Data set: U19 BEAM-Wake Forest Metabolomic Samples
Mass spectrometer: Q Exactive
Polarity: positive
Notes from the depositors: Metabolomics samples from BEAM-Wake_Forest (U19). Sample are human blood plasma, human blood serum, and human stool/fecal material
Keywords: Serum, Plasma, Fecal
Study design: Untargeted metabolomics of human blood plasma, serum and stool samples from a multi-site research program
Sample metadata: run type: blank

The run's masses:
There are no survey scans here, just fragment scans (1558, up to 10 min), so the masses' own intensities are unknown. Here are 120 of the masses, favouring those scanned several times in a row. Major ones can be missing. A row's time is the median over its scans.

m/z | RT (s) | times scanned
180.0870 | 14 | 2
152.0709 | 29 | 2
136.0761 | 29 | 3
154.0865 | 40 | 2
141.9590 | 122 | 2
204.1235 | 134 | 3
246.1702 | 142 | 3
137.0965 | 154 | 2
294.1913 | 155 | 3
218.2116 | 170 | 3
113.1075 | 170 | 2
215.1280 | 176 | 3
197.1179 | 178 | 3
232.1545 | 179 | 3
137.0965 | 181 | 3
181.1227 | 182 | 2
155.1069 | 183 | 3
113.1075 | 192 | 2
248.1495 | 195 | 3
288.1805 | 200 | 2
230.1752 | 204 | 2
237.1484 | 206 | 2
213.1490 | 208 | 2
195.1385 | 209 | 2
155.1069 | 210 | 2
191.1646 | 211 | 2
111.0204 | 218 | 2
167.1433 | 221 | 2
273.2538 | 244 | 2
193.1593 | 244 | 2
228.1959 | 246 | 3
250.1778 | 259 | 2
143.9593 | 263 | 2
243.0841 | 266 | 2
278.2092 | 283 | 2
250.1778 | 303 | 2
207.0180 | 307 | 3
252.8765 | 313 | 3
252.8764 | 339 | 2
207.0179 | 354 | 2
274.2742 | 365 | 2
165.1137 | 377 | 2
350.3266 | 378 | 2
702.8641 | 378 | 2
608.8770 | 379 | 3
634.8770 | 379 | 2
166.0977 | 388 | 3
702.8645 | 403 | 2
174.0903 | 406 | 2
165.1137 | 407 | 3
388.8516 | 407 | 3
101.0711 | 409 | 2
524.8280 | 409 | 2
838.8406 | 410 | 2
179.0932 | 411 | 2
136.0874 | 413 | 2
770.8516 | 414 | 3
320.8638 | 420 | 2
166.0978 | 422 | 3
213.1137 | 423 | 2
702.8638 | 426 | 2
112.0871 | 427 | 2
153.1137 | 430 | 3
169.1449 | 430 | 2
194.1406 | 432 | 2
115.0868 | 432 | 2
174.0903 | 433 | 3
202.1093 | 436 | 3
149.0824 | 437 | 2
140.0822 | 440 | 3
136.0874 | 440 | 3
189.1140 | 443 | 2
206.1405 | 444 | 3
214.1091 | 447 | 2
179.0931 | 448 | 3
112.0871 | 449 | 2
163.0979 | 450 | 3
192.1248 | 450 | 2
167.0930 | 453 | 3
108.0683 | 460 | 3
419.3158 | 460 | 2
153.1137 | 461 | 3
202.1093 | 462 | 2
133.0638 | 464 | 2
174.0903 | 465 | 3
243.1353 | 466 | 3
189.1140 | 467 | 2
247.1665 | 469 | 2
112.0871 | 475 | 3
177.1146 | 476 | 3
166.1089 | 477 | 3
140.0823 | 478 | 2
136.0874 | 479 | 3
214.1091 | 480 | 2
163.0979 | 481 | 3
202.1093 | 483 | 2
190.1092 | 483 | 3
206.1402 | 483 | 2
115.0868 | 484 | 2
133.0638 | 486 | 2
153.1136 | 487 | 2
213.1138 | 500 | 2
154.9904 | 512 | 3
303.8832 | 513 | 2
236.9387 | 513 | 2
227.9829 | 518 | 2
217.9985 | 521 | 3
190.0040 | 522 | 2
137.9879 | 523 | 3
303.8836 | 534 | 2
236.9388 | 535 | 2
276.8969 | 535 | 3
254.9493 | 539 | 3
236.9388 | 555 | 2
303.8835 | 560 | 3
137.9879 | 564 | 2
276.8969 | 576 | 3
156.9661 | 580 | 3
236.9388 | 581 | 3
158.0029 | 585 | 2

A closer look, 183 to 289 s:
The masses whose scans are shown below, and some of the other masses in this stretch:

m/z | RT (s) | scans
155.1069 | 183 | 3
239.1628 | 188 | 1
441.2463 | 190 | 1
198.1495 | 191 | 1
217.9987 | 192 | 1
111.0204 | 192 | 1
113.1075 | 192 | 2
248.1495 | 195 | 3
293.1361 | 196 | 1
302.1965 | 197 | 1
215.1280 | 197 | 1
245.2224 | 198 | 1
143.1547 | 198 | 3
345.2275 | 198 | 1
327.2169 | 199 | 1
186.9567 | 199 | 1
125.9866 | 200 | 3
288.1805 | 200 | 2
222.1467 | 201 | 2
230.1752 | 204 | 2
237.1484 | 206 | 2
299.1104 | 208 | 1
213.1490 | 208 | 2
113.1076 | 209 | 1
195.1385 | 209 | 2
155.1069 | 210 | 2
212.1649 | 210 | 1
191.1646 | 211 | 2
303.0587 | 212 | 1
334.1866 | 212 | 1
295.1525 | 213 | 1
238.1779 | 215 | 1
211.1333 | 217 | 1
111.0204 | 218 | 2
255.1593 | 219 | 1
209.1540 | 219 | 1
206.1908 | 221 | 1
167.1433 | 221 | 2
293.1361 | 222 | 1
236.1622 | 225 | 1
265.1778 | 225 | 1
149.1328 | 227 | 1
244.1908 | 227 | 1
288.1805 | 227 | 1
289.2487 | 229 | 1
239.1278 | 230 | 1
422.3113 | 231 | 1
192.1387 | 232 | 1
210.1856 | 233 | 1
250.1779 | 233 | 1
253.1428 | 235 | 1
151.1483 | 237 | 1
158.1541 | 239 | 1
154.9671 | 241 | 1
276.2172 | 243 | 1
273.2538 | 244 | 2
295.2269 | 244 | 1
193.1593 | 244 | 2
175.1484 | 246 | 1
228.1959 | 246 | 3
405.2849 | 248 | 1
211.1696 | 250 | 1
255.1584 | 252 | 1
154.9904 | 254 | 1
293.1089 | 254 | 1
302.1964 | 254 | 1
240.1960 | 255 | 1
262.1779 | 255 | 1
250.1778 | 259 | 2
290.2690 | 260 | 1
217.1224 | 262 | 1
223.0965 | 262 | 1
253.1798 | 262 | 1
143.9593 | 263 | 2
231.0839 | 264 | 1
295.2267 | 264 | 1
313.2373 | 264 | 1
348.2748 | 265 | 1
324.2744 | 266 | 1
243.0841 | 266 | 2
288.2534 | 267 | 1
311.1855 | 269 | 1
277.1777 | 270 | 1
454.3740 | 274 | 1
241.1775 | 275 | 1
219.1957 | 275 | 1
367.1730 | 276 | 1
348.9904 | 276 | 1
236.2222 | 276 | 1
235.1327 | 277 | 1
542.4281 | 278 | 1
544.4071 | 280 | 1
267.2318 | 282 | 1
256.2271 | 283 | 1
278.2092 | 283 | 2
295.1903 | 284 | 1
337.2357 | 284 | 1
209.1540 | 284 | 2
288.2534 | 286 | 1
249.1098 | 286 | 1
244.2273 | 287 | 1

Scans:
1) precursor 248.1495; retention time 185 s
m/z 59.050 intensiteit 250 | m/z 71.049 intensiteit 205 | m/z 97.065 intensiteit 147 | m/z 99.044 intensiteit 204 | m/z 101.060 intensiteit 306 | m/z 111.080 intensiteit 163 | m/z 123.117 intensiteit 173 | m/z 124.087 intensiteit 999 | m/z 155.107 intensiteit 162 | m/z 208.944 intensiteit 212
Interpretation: Likely formula C11H18O5 ([M+NH4]+, ion C11H22NO5+). This scan alone may not settle the call.
Peaks:
- 59.050 C3H7O+
- 71.049 C4H7O+
- 97.065 C6H9O+
- 99.044 C5H7O2+
- 101.060 C5H9O2+
- 111.080 C7H11O+
- 123.117 C9H15+
- 155.107 C9H15O2+

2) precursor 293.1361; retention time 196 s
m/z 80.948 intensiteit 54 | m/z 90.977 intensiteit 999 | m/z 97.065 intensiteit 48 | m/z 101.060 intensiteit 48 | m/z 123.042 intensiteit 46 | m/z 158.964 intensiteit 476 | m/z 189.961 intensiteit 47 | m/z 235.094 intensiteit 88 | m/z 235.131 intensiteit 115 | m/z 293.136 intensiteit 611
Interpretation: Composition C14H22NaO5+; not identified further. This ion alone may not settle the call. Much of the strong signal is not assigned to this ion.

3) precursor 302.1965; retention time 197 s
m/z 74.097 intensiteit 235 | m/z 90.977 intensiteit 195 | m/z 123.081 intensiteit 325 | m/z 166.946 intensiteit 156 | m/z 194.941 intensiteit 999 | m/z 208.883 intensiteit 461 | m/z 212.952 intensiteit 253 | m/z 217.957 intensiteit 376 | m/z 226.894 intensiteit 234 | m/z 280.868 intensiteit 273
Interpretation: Composition C15H28NO5+; not identified further. This scan alone may not settle the call. Much of the strong signal is not assigned to this ion.

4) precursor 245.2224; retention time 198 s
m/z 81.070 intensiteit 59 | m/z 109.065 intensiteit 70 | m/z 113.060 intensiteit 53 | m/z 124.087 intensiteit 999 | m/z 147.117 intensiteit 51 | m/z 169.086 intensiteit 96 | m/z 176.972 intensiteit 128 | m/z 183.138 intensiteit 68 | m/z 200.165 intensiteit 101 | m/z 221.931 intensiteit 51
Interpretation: Tentative composition C13H29N2O2+. This ion alone may not settle the call.

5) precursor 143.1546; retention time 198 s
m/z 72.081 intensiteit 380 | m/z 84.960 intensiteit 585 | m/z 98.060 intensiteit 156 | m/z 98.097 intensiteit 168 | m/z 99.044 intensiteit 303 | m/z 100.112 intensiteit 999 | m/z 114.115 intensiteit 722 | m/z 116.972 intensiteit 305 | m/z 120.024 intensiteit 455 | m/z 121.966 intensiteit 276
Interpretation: Likely formula C8H18N2 ([M+H]+, ion C8H19N2+).

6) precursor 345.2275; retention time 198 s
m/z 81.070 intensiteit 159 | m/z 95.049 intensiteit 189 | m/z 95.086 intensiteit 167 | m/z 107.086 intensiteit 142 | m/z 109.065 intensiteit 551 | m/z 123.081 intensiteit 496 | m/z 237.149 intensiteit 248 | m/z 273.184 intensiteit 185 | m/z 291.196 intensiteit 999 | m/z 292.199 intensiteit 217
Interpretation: Likely formula C18H32O6 ([M+H]+, ion C18H33O6+).
Possible structures for C18H32O6 [M+H]+ (probability):
- delta14-9-PhytoF, CCC(O)C=CC(O)C1CC(O)C(CCCCCCCC(=O)O)O1 (0.08)
- FA 18:2+4O, CCC(O)C1CC(O)C(C=CC(O)CCCCCCCC(=O)O)O1 (0.05)
- delta14-10-PhytoF, CCC(O)C=CC1OC(C(O)CCCCCCCC(=O)O)CC1O (0.04)
- something else (0.83)
Peaks:
- 81.070 C6H9+
- 95.049 C6H7O+
- 95.086 C7H11+
- 107.086 C8H11+
- 109.065 C7H9O+
- 123.081 C8H11O+
- 273.184 C18H25O2+
- 291.196 C18H27O3+

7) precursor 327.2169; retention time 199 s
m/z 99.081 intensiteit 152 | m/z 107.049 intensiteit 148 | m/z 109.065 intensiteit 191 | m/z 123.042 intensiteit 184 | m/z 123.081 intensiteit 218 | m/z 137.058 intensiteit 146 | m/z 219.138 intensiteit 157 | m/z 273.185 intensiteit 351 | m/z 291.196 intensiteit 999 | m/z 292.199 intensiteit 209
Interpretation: Likely formula C18H30O5 ([M+H]+, ion C18H31O5+).
Peaks:
- 99.081 C6H11O+
- 107.049 C7H7O+
- 109.065 C7H9O+
- 123.081 C8H11O+
- 273.185 C18H25O2+
- 291.196 C18H27O3+

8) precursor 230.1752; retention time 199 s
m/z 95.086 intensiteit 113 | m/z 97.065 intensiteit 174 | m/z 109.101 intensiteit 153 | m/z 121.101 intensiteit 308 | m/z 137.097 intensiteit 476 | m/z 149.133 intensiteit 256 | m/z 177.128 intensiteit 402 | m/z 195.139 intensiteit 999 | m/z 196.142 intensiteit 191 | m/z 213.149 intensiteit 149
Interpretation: Composition C12H24NO3+; not identified further. Likely class: Lactones.
Peaks:
- 95.086 C7H11+
- 97.065 C6H9O+
- 109.101 C8H13+
- 121.101 C9H13+
- 137.097 C9H13O+
- 149.133 C11H17+
- 177.128 C12H17O+
- 195.139 C12H19O2+
- 213.149 C12H21O3+

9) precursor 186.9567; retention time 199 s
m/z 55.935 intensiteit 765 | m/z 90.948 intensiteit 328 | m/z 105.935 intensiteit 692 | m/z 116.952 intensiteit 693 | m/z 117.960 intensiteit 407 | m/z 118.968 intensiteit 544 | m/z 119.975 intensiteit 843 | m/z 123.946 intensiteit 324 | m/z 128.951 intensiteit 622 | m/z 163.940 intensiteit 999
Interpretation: Reads as inorganic or metal-containing ion.

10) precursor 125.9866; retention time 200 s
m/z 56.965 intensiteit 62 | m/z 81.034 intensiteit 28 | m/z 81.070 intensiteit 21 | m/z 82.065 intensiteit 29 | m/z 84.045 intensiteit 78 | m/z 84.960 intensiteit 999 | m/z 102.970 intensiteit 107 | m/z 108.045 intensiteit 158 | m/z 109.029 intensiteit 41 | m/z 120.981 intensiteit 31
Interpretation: Probably not a sample metabolite as such: calcium adduct ion, CaC3H4NO2+.

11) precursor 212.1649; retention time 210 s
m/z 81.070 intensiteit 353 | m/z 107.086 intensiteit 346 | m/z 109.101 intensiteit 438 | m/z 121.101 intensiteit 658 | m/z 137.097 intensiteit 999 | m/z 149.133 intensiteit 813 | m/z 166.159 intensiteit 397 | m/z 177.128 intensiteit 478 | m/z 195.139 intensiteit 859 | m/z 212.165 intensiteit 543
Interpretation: Composition C12H22NO2+; not identified further.
Peaks:
- 81.070 C6H9+
- 107.086 C8H11+
- 109.101 C8H13+
- 121.101 C9H13+
- 137.097 C9H13O+
- 149.133 C11H17+
- 166.159 C11H20N+
- 177.128 C12H17O+
- 195.139 C12H19O2+
- 212.165 C12H22NO2+ precursor

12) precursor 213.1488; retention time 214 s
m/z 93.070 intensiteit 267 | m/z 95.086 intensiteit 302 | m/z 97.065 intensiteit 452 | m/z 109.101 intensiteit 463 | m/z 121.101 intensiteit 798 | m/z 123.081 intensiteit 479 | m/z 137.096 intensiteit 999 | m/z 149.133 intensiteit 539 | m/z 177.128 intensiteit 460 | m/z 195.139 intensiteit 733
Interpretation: Likely formula C12H20O3 ([M+H]+, ion C12H21O3+).
Peaks:
- 93.070 C7H9+
- 95.086 C7H11+
- 97.065 C6H9O+
- 109.101 C8H13+
- 121.101 C9H13+
- 123.081 C8H11O+
- 137.096 C9H13O+
- 149.133 C11H17+
- 177.128 C12H17O+
- 195.139 C12H19O2+

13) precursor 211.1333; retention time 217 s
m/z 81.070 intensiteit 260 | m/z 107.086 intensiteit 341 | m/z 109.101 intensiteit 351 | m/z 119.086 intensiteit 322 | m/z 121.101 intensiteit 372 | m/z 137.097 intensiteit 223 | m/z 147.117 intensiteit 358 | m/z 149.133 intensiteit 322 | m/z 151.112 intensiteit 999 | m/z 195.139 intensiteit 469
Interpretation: Composition C12H19O3+; not identified further.
Peaks:
- 81.070 C6H9+
- 107.086 C8H11+
- 109.101 C8H13+
- 119.086 C9H11+
- 121.101 C9H13+
- 137.097 C9H13O+
- 147.117 C11H15+
- 149.133 C11H17+
- 151.112 C10H15O+

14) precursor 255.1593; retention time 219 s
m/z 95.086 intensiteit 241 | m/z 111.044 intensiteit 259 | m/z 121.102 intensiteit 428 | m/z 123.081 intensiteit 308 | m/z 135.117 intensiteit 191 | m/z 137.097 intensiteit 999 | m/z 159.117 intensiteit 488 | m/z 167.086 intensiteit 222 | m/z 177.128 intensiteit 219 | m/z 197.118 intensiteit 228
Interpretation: Likely formula C14H22O4 ([M+H]+, ion C14H23O4+).
Peaks:
- 95.086 C7H11+
- 111.044 C6H7O2+
- 121.102 C9H13+
- 123.081 C8H11O+
- 135.117 C10H15+
- 137.097 C9H13O+
- 159.117 C12H15+
- 167.086 C13H11+
- 177.128 C12H17O+
- 197.118 C11H17O3+

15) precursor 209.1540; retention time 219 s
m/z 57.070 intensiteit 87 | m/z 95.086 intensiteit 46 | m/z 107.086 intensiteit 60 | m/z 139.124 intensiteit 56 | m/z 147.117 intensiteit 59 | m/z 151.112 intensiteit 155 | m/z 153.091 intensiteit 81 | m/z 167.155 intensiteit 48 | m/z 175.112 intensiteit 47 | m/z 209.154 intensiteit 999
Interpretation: Composition C13H21O2+; not identified further.
Peaks:
- 57.070 C4H9+
- 95.086 C7H11+
- 107.086 C8H11+
- 147.117 C11H15+
- 151.112 C10H15O+
- 153.091 C9H13O2+
- 175.112 C12H15O+
- 209.154 C13H21O2+ precursor

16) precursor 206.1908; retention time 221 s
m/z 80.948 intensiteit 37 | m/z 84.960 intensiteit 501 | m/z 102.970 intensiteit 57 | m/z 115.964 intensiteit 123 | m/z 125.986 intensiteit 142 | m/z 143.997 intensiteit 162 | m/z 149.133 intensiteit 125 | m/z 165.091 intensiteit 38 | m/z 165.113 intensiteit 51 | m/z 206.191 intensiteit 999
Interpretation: Small ions: 149.133 C11H17+. No formula scored well. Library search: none.

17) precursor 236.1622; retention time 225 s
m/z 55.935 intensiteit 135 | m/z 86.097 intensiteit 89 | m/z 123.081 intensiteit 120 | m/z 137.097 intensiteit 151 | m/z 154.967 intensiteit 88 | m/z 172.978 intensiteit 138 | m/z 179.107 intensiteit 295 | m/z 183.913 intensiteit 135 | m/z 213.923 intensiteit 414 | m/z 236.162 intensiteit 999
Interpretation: Composition C12H23NNaO2+; not identified further. This ion alone may not settle the call.

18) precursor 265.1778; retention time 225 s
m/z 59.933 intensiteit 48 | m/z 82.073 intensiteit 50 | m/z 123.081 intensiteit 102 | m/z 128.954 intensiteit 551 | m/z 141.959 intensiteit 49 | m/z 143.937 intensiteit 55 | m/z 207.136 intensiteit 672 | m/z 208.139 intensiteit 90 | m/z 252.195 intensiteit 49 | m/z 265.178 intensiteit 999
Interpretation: Tentative composition C14H26NaO3+.
Peaks:
- 123.081 C8H11O+
- 207.136 C11H20NaO2+
- 265.178 C14H26NaO3+ precursor

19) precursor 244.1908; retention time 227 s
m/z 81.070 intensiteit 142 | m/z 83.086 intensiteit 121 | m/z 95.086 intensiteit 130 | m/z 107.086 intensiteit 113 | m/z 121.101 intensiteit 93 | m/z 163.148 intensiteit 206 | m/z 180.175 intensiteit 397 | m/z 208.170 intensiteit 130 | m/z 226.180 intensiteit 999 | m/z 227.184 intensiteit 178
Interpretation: Likely formula C13H25NO3 ([M+H]+, ion C13H26NO3+).
Possible structures for C13H25NO3 [M+H]+ (probability):
- 13-amino-13-oxotridecanoic acid, NC(=O)CCCCCCCCCCCC(=O)O (in silico) (0.21)
- something else (0.79)
Peaks:
- 81.070 C6H9+
- 83.086 C6H11+
- 95.086 C7H11+
- 107.086 C8H11+
- 121.101 C9H13+
- 163.148 C12H19+
- 180.175 C12H22N+
- 208.170 C13H22NO+
- 226.180 C13H24NO2+

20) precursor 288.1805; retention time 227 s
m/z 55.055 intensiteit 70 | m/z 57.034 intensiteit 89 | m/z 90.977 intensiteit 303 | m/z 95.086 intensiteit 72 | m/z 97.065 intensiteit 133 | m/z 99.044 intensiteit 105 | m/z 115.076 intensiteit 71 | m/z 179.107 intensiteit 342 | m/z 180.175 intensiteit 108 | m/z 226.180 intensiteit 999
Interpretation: Composition C14H26NO5+; not identified further.
Peaks:
- 55.055 C4H7+
- 57.034 C3H5O+
- 95.086 C7H11+
- 97.065 C6H9O+
- 99.044 C5H7O2+
- 115.076 C6H11O2+
- 179.107 C11H15O2+
- 180.175 C12H22N+
- 226.180 C13H24NO2+

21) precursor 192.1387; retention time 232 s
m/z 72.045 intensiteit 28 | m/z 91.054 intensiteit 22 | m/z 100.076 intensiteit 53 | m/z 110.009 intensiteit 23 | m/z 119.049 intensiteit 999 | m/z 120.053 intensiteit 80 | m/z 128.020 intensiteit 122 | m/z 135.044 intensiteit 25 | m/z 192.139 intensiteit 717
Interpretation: Composition C12H18NO+; not identified further.
Peaks:
- 100.076 C5H10NO+
- 119.049 C8H7O+
- 192.139 C12H18NO+ precursor

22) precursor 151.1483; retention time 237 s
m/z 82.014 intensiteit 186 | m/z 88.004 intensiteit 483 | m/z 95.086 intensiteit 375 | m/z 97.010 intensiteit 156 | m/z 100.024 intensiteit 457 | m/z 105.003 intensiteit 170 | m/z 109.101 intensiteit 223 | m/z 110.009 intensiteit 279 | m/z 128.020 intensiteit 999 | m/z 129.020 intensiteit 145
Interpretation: Tentative composition C11H19+. Much of the strong signal is not assigned to this ion.

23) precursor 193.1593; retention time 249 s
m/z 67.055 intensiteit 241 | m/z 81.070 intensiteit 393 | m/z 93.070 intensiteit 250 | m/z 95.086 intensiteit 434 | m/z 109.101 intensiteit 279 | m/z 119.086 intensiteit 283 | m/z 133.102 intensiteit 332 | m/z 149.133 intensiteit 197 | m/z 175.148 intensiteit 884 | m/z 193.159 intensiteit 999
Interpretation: Composition C13H21O+; not identified further. May be an in-source fragment.
Peaks:
- 67.055 C5H7+
- 81.070 C6H9+
- 93.070 C7H9+
- 95.086 C7H11+
- 109.101 C8H13+
- 119.086 C9H11+
- 133.102 C10H13+
- 149.133 C11H17+
- 175.148 C13H19+
- 193.159 C13H21O+ precursor

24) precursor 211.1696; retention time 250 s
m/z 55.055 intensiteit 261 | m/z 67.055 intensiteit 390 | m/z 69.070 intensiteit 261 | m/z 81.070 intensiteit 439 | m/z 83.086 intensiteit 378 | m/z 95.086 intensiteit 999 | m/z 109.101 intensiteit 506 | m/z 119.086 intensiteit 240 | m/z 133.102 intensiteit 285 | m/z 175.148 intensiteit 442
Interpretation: Composition C13H23O2+; not identified further.
Peaks:
- 55.055 C4H7+
- 67.055 C5H7+
- 69.070 C5H9+
- 81.070 C6H9+
- 83.086 C6H11+
- 95.086 C7H11+
- 109.101 C8H13+
- 133.102 C10H13+
- 175.148 C13H19+

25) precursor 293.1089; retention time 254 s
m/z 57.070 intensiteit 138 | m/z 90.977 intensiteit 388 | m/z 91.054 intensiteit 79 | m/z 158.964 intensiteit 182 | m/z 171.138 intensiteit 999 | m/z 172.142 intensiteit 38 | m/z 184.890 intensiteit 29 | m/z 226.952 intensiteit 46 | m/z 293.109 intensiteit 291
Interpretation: Small ions: 91.054 C7H7+, 57.070 C4H9+. No formula scored well. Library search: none.

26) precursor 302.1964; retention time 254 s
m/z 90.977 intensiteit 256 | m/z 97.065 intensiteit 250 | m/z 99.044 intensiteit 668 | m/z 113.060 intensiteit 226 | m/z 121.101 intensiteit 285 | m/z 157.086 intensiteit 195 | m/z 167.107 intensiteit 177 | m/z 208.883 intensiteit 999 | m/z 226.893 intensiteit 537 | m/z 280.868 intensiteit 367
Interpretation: Likely formula C15H24O5 ([M+NH4]+, ion C15H28NO5+).
Peaks:
- 97.065 C6H9O+
- 99.044 C5H7O2+
- 113.060 C6H9O2+
- 121.101 C9H13+
- 157.086 C8H13O3+
- 167.107 C10H15O2+

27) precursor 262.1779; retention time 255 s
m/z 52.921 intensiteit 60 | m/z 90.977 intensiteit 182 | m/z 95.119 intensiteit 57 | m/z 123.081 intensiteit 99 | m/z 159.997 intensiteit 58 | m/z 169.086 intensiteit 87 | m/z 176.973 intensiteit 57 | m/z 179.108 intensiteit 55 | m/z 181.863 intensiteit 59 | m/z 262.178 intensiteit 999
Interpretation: Composition C14H25NNaO2+; not identified further. This ion alone may not settle the call.

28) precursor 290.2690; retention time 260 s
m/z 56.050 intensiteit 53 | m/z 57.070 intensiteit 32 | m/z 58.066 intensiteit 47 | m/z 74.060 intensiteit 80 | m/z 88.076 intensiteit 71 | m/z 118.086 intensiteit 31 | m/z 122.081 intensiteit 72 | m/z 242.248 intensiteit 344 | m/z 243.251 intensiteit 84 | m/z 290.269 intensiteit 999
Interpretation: Composition C16H36NO3+; not identified further. Likely class: Organonitrogen compounds.
Peaks:
- 56.050 C3H6N+
- 57.070 C4H9+
- 58.066 C3H8N+
- 74.060 C3H8NO+
- 88.076 C4H10NO+
- 118.086 C5H12NO2+
- 122.081 C4H12NO3+
- 242.248 C15H32NO+
- 290.269 C16H36NO3+ precursor

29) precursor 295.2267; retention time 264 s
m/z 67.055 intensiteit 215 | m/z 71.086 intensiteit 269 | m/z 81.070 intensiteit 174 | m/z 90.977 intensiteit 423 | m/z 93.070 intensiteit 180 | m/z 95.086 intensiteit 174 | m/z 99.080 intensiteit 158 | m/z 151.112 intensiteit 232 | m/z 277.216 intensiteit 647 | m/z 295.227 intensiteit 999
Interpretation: Composition C18H31O3+; not identified further.
Peaks:
- 67.055 C5H7+
- 71.086 C5H11+
- 81.070 C6H9+
- 93.070 C7H9+
- 95.086 C7H11+
- 99.080 C6H11O+
- 151.112 C10H15O+
- 277.216 C18H29O2+
- 295.227 C18H31O3+ precursor

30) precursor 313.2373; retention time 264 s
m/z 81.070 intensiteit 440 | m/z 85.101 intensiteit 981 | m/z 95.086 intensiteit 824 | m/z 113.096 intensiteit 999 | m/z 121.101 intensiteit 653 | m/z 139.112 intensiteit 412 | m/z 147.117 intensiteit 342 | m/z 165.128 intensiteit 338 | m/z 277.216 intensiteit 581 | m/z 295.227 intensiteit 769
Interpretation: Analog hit: FA 18:1;O2 | [M+H-H2O]+ | delta +15.9949 | +O. 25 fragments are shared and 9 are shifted. That gives C18H33O4+. Probably an extra oxygen (hydroxylated or oxidized form); the site is not known. The scaffold is a hypothesis.
Peaks:
- 81.070 C6H9+
- 85.101 C6H13+
- 95.086 C7H11+
- 113.096 C7H13O+
- 121.101 C9H13+
- 139.112 C9H15O+
- 147.117 C11H15+
- 165.128 C11H17O+
- 277.216 C18H29O2+
- 295.227 C18H31O3+

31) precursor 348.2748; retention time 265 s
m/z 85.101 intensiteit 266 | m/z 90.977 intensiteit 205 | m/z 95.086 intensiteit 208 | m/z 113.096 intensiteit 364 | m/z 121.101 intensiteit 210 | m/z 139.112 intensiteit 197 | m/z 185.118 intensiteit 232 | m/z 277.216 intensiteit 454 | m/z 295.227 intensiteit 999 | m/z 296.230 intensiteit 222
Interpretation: Tentatively the lipid FA 18:1;O3 (C18H34O5, [M+NH4]+).
Peaks:
- 85.101 C6H13+
- 95.086 C7H11+
- 113.096 C7H13O+
- 121.101 C9H13+
- 139.112 C9H15O+
- 185.118 C10H17O3+
- 277.216 C18H29O2+
- 295.227 C18H31O3+

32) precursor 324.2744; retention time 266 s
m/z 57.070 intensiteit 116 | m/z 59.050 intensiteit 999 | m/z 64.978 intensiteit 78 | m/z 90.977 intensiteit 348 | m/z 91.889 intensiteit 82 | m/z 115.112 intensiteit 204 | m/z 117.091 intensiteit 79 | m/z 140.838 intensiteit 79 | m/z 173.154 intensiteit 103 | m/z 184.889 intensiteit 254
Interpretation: Likely formula C16H34O5 ([M+NH4]+, ion C16H38NO5+).
Possible structures for C16H34O5 [M+NH4]+ (probability):
- 3-[3-[3-(3-butoxypropoxy)propoxy]propoxy]propan-1-ol, CCCCOCCCOCCCOCCCOCCCO (0.46)
- something else (0.54)
Peaks:
- 57.070 C4H9+
- 59.050 C3H7O+
- 115.112 C7H15O+
- 117.091 C6H13O2+
- 173.154 C10H21O2+

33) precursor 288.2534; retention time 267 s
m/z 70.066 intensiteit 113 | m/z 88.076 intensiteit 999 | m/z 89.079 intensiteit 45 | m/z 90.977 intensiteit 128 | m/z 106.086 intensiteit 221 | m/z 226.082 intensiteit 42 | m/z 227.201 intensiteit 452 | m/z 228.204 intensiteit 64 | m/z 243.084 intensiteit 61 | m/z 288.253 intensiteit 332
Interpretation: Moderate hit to Lauryl diethanolamide, CCCCCCCCCCCC(=O)N(CCO)CCO; C16H33NO3 as [M+H]+. The formula is firmer than the structure. The spectrum does not place double bonds or branches.
Peaks:
- 70.066 C4H8N+
- 88.076 C4H10NO+
- 106.086 C4H12NO2+
- 227.201 C14H27O2+
- 288.253 C16H34NO3+ precursor

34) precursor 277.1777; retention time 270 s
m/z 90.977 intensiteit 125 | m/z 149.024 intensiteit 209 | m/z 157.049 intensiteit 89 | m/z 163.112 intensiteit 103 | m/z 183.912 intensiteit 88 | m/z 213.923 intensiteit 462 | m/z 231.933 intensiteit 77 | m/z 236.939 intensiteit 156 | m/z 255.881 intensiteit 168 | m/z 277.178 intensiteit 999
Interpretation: Composition C15H26NaO3+; not identified further. This ion alone may not settle the call.

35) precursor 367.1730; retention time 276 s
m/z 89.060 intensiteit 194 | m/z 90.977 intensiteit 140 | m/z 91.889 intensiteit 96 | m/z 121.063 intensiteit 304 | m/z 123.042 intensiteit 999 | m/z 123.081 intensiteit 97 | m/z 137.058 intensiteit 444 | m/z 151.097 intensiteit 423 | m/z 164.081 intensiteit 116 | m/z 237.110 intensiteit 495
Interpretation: Likely formula C17H28O7 ([M+Na]+, ion C17H28NaO7+).
Peaks:
- 89.060 C4H9O2+
- 121.063 C6H10NaO+
- 123.042 C5H8NaO2+
- 123.081 C8H11O+
- 137.058 C6H10NaO2+
- 151.097 C6H15O4+
- 237.110 C11H18NaO4+

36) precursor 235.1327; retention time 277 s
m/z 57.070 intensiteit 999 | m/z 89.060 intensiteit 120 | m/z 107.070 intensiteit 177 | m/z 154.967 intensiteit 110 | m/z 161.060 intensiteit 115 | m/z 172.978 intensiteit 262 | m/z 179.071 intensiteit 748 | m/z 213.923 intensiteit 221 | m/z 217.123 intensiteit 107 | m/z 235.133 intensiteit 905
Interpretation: Likely formula C14H18O3 ([M+H]+, ion C14H19O3+).
Peaks:
- 57.070 C4H9+
- 107.070 C4H11O3+
- 161.060 C10H9O2+
- 179.071 C10H11O3+
- 217.123 C14H17O2+
- 235.133 C14H19O3+ precursor

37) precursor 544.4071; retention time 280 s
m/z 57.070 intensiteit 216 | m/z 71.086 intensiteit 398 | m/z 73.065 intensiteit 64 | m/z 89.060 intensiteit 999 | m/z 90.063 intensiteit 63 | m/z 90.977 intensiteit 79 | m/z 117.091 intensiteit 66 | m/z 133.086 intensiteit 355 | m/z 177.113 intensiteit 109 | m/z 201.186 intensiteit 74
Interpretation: Tentatively CCCCCCCCOCCOCCOCCOCCOCCOCCOCCOCCOCCO (C26H54O10, [M+NH4]+). Likely class: Organooxygen compounds.
Possible structures for C26H54O10 [M+NH4]+ (probability):
- CCCCCCCCOCCOCCOCCOCCOCCOCCOCCOCCOCCO (0.55)
- CCCCC(CC)COCCOCCOCCOCCOCCOCCOCCOCCOCCO (0.07)
- something else (0.38)
Peaks:
- 57.070 C4H9+
- 71.086 C5H11+
- 73.065 C4H9O+
- 89.060 C4H9O2+
- 117.091 C6H13O2+
- 133.086 C6H13O3+
- 177.113 C8H17O4+
- 201.186 C12H25O2+

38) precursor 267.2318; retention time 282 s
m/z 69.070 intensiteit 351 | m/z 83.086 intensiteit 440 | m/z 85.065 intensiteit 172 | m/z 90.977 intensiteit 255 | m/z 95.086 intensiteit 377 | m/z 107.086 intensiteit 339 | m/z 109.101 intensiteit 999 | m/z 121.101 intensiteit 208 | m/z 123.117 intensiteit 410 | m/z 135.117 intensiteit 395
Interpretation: Likely formula C17H30O2 ([M+H]+, ion C17H31O2+).
Peaks:
- 69.070 C5H9+
- 83.086 C6H11+
- 85.065 C5H9O+
- 95.086 C7H11+
- 107.086 C8H11+
- 109.101 C8H13+
- 121.101 C9H13+
- 123.117 C9H15+
- 135.117 C10H15+

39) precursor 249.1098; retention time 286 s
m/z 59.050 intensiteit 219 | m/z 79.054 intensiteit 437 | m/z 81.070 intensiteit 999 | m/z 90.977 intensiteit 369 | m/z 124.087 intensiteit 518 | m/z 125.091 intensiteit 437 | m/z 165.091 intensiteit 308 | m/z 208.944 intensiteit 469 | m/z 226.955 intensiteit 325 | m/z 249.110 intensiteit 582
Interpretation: Tentative composition C12H18NaO4+. This spectrum alone may not be enough to confirm it.

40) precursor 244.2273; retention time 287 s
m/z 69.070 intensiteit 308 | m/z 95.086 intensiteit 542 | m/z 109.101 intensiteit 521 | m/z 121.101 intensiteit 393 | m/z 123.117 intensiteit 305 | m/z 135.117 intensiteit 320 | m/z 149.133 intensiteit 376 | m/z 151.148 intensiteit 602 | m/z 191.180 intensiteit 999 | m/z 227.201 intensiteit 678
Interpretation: Composition C14H30NO2+; not identified further.
Peaks:
- 69.070 C5H9+
- 95.086 C7H11+
- 109.101 C8H13+
- 121.101 C9H13+
- 123.117 C9H15+
- 149.133 C11H17+
- 151.148 C11H19+
- 191.180 C14H23+
- 227.201 C14H27O2+

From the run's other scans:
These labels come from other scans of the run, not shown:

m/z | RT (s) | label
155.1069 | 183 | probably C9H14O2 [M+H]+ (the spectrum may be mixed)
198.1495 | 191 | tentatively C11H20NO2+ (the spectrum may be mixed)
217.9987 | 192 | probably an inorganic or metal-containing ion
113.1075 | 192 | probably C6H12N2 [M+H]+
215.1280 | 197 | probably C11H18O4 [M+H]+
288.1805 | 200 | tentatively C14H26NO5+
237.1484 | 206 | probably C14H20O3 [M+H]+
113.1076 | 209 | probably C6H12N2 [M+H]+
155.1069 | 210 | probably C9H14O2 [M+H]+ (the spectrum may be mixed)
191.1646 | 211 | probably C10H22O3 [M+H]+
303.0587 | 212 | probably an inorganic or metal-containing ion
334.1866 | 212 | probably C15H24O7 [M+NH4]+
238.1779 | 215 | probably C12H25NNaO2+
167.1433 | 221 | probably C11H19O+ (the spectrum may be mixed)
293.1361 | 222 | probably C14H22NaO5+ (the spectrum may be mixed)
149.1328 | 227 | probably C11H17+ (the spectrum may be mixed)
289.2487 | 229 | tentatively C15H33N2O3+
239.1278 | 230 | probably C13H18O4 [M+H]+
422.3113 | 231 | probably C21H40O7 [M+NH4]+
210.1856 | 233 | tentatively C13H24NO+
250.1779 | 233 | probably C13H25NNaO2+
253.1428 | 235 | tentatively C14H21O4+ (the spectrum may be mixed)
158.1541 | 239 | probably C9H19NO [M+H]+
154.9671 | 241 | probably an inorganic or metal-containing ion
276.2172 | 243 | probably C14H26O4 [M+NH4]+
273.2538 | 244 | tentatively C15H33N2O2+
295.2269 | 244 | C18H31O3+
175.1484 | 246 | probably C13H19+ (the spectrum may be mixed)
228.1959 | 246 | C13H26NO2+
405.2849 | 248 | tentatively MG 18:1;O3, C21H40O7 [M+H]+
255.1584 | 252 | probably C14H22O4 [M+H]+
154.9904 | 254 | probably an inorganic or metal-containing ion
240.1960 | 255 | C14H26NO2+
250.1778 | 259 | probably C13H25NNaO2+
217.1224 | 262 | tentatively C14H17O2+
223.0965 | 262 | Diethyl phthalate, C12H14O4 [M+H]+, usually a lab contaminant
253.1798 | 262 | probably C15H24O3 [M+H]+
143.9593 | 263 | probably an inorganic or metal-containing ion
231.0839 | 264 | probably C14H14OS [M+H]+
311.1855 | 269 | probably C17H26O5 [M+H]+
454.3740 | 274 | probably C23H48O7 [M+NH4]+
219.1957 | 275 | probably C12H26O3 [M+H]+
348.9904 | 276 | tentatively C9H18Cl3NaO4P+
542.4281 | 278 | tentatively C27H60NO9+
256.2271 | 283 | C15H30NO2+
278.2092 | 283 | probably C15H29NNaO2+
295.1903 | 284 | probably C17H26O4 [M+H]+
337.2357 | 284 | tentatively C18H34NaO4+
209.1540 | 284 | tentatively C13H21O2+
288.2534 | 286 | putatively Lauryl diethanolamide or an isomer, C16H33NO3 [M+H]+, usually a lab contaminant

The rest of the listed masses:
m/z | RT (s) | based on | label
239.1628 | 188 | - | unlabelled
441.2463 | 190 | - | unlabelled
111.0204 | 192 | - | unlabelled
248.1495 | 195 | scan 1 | probably C11H18O5 [M+NH4]+
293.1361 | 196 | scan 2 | probably C14H22NaO5+ (the spectrum may be mixed)
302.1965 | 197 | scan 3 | probably C15H28NO5+ (the spectrum may be mixed)
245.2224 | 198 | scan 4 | tentatively C13H29N2O2+
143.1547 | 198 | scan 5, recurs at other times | probably C8H18N2 [M+H]+ (perhaps background, or a peak's tail)
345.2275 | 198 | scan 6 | probably C18H32O6 [M+H]+
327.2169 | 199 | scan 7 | probably C18H30O5 [M+H]+
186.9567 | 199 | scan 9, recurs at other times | probably an inorganic or metal-containing ion (perhaps background, or a peak's tail)
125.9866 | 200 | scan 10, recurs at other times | probably a calcium adduct ion (perhaps background, or a peak's tail)
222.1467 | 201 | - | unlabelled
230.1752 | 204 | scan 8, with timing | probably [M+NH4]+ of the molecule that gives 213.1490 (C12H20O3)
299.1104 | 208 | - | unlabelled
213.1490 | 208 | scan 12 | probably C12H20O3 [M+H]+
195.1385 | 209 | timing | probably [M+H-H2O]+ of the molecule that gives 213.1490 (C12H20O3)
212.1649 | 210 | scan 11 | C12H22NO2+
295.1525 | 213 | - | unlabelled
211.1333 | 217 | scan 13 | C12H19O3+
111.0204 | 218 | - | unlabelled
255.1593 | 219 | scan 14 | probably C14H22O4 [M+H]+
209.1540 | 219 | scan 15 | C13H21O2+
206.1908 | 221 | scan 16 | unlabelled
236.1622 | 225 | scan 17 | probably C12H23NNaO2+
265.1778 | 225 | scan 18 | tentatively C14H26NaO3+
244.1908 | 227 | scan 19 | probably C13H25NO3 [M+H]+
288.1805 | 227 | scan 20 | C14H26NO5+
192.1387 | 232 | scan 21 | C12H18NO+
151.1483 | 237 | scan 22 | tentatively C11H19+ (the spectrum may be mixed)
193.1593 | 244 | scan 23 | C13H21O+
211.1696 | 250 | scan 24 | C13H23O2+
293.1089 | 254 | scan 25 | unlabelled
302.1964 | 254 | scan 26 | probably C15H24O5 [M+NH4]+
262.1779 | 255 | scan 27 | probably C14H25NNaO2+
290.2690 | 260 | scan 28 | C16H36NO3+
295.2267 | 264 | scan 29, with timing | probably [M+H-2H2O]+ of the molecule that gives 348.2748 (tentatively FA 18:1;O3)
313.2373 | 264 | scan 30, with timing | probably [M+H-H2O]+ of the molecule that gives 348.2748 (tentatively FA 18:1;O3)
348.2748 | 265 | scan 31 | tentatively FA 18:1;O3, C18H34O5 [M+NH4]+
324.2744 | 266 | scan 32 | probably C16H34O5 [M+NH4]+
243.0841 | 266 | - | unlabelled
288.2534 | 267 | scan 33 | tentatively Lauryl diethanolamide or an isomer, C16H33NO3 [M+H]+, usually a lab contaminant
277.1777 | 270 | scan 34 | probably C15H26NaO3+
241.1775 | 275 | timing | probably [M+Na]+ of the molecule that gives 219.1957 (C12H26O3)
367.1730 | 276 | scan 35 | probably C17H28O7 [M+Na]+
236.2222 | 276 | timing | probably [M+NH4]+ of the molecule that gives 219.1957 (C12H26O3)
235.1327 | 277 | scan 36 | probably C14H18O3 [M+H]+
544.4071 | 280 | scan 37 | tentatively CCCCCCCCOCCOCCOCCOCCOCCOCCOCCOCCOCCO, C26H54O10 [M+NH4]+, usually a lab contaminant
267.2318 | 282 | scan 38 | probably C17H30O2 [M+H]+
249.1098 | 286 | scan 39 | tentatively C12H18NaO4+
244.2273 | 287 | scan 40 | C14H30NO2+

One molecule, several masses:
- At 208 s, 3 masses probably come from one molecule, C12H20O3: 213.1490 [M+H]+, 230.1752 [M+NH4]+ and 195.1385 [M+H-H2O]+.
- At 265 s, 3 masses probably come from one molecule, tentatively FA 18:1;O3 (C18H34O5): 348.2748 [M+NH4]+, 313.2373 [M+H-H2O]+ and 295.2267 [M+H-2H2O]+.
- At 275 s, 3 masses probably come from one molecule, C12H26O3: 219.1957 [M+H]+, 241.1775 [M+Na]+ and 236.2222 [M+NH4]+.